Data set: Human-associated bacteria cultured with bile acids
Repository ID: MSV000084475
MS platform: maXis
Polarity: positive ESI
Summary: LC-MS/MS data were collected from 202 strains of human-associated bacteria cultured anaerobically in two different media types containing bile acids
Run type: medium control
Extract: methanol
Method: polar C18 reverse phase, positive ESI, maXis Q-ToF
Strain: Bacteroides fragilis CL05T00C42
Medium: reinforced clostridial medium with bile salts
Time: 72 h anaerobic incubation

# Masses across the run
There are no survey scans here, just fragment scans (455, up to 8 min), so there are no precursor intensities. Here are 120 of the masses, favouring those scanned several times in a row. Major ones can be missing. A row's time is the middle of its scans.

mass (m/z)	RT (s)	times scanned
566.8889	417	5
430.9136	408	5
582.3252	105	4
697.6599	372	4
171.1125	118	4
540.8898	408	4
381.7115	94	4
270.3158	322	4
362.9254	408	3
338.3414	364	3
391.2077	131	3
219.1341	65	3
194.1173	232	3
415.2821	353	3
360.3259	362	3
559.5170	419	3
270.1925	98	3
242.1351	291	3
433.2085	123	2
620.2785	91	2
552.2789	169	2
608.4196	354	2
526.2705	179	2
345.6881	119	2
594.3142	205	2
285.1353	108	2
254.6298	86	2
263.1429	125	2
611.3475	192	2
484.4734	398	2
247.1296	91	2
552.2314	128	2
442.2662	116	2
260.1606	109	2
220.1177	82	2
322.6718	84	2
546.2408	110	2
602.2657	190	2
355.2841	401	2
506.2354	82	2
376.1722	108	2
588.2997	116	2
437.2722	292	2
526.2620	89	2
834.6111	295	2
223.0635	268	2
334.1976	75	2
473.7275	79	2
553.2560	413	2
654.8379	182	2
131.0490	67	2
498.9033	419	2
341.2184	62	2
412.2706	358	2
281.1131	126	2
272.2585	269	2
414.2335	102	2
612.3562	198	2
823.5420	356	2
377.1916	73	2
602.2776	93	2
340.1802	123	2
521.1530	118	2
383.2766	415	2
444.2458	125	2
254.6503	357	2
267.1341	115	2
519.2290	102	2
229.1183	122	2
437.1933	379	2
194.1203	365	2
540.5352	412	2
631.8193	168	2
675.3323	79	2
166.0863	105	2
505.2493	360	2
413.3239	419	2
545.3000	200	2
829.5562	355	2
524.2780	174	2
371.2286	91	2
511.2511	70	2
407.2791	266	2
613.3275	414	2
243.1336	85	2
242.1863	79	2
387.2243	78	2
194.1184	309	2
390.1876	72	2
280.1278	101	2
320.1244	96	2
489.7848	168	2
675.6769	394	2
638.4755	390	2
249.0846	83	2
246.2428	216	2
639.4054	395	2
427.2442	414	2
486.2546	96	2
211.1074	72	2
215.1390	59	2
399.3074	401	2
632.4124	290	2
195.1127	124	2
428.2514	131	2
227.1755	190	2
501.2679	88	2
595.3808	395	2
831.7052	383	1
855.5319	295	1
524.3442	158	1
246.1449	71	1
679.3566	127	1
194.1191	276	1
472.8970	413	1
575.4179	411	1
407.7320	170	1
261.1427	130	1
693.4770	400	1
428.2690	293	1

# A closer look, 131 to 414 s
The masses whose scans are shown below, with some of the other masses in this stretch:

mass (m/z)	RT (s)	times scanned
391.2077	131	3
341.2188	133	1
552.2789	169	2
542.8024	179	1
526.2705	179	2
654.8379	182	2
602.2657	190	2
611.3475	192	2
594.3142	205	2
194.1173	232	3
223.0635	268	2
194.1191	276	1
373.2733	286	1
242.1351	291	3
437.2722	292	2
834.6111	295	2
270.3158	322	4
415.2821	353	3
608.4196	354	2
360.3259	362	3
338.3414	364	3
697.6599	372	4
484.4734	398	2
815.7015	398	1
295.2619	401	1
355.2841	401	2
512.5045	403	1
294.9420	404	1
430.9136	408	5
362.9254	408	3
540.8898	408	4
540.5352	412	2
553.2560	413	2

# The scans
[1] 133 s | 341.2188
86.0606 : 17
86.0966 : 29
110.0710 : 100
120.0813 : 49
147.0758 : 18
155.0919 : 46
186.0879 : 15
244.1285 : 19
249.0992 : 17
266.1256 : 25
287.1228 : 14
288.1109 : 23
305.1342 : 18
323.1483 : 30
Ion C16H29N4O4+, likely [M+H]+ of C16H28N4O4; structure open. Confidence 0.77.
Fragment ions: 86.0606 C4H8NO+; 86.0966 C5H12N+; 110.0710 C5H8N3+; 120.0813 C8H10N+; 147.0758 C5H11N2O3+; 155.0919 C6H11N4O+; 186.0879 C7H12N3O3+; 244.1285 C10H18N3O4+ (loss of C6H11N); 266.1256 C13H18N2O4+•

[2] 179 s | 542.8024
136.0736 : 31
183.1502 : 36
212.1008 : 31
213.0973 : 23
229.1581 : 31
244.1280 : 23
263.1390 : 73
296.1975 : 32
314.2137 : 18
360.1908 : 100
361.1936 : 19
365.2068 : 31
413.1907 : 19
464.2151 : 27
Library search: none. Formula: undetermined.

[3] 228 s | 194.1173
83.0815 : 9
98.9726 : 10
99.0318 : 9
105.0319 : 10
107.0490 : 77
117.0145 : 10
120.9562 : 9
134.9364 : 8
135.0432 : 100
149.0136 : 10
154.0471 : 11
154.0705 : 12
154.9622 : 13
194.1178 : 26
Composition C11H16NO2+; not identified further. Confidence 0.96.
Fragment ions: 107.0490 C7H7O+ (loss of C4H9NO); 135.0432 C8H7O2+ (loss of C3H9N); 194.1178 precursor

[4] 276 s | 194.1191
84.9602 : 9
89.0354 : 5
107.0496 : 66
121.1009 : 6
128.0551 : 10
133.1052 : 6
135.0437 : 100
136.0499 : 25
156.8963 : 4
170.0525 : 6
Composition C11H16NO2+; not identified further. Confidence 1.00.
Fragment ions: 107.0496 C7H7O+ (loss of C4H9NO); 121.1009 C9H13+ (loss of C2H3NO2); 135.0437 C8H7O2+ (loss of C3H9N)
Possible structures (probability): (4-carboxyphenyl)methyl-trimethylazanium, C[N+](C)(C)Cc1ccc(C(=O)O)cc1 as [M]+: 14%; 2-phenyl-2-(trimethylazaniumyl)acetate, C[N+](C)(C)C(C(=O)[O-])c1ccccc1 as [M+H]+: 3%; C[N+](C)(C)CC(=O)c1ccc(O)cc1 as [M]+ (in silico): 3%; other: 80%

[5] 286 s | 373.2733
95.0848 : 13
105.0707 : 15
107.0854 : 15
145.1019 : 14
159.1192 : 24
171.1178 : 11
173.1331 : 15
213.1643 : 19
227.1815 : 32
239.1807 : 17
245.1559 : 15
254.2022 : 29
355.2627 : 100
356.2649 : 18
Composition C24H37O3+; not identified further. Confidence 1.00. Class: Steroids and steroid derivatives.
Fragment ions: 95.0848 C7H11+; 105.0707 C8H9+; 107.0854 C8H11+; 145.1019 C11H13+; 171.1178 C13H15+; 173.1331 C13H17+; 213.1643 C16H21+; 239.1807 C18H23+; 254.2022 C19H26+•; 355.2627 C24H35O2+ (loss of H2O)
Possible structures for C24H40O5 [M+H-2H2O]+ (probability): cholic acid, CC(CCC(=O)O)C1CCC2C3C(O)CC4CC(O)CCC4(C)C3CC(O)C12C: 10%; other: 90%

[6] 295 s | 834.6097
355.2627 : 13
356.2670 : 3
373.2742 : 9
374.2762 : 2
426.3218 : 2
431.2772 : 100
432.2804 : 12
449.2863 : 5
Ion formula probably C48H84NO10+. Confidence 0.61.
Fragment ions: 355.2627 C24H35O2+; 373.2742 C24H37O3+; 431.2772 C26H39O5+; 449.2863 C33H37O+

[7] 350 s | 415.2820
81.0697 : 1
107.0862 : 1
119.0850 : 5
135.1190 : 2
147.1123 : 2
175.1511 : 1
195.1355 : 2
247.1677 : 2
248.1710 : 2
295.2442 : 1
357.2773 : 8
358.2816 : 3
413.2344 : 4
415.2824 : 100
Composition C24H40NaO4+; not identified further. Confidence 0.99. Class: Steroids and steroid derivatives.
Fragment ions: 81.0697 C6H9+; 107.0862 C8H11+; 119.0850 C9H11+; 195.1355 C10H20NaO2+; 247.1677 C14H24NaO2+; 415.2824 precursor
Possible structures for C24H40O4 [M+Na]+ (probability): Deoxycholic acid, CC(CCC(=O)O)C1CCC2C3CCC4CC(O)CCC4(C)C3CC(O)C12C: 7%; CCCC(C(=O)O)C1CCC2C3C(O)CC4CC(O)CCC4(C)C3CCC12C: 4%; CC(CCC(=O)O)C1CCC2C3C(O)C(O)C4CCCCC4(C)C3CCC12C: 3%; ChenoDeoxyCholic acid, CC(CCC(=O)O)C1CCC2C3C(O)CC4CC(O)CCC4(C)C3CCC12C: 3%; other: 83%

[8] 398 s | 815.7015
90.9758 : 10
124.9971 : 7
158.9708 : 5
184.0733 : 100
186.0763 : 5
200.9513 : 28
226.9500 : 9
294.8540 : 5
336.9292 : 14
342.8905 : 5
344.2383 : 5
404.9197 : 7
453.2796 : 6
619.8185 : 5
Level 3: SM 42:1;O2 | C47H95N2O6P | [M+H]+.
Fragment ions: 184.0733 C5H15NO4P+

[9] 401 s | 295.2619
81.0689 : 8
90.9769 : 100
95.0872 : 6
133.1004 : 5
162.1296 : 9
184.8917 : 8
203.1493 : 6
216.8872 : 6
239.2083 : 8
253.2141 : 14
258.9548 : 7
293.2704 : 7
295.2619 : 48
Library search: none. Formula: undetermined. Neutral losses: C3H6 to 253.2141.

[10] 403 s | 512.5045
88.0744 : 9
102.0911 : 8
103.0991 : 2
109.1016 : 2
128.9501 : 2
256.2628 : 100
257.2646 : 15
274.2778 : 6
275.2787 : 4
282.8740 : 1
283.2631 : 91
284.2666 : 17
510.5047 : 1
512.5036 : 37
Composition C32H66NO3+; not identified further. Confidence 0.99.
Fragment ions: 102.0911 C5H12NO+; 256.2628 C16H34NO+; 283.2631 C18H35O2+; 512.5036 precursor

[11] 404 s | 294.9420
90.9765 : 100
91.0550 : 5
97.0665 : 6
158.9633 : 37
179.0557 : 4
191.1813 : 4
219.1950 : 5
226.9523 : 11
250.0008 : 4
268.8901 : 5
Reads as salt cluster ion. Confidence 0.80.

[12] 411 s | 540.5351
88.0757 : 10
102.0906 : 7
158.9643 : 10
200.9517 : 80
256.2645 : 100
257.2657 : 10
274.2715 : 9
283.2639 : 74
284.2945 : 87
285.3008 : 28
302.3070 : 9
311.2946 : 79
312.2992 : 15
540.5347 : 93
Composition C34H70NO3+; not identified further. Confidence 0.99.
Fragment ions: 88.0757 C4H10NO+; 102.0906 C5H12NO+; 256.2645 C16H34NO+; 283.2639 C18H35O2+; 284.2945 C18H38NO+; 302.3070 C18H40NO2+; 311.2946 C20H39O2+; 540.5347 precursor

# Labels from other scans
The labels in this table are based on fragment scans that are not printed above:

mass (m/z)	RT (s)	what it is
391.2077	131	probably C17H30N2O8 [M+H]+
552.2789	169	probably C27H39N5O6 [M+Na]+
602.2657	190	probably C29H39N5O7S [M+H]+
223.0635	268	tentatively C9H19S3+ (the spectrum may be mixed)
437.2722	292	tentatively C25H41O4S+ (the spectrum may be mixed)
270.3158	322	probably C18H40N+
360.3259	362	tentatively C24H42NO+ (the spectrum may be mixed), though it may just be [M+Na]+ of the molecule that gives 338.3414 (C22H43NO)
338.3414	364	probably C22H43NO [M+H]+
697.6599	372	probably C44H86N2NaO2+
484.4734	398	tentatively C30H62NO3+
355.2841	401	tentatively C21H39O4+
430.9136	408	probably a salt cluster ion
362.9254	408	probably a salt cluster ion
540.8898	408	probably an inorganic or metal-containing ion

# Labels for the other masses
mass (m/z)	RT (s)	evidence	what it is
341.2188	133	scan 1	probably C16H28N4O4 [M+H]+
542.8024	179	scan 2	unlabelled
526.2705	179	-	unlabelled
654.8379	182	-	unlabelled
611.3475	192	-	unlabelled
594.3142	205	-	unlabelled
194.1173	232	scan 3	C11H16NO2+
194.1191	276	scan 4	C11H16NO2+
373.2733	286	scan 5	C24H37O3+
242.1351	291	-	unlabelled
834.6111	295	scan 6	tentatively C48H84NO10+
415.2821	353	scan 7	C24H40NaO4+
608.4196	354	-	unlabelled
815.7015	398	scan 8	SM 42:1;O2, C47H95N2O6P [M+H]+
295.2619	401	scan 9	unlabelled
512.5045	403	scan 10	C32H66NO3+
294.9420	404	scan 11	probably a salt cluster ion
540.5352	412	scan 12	C34H70NO3+
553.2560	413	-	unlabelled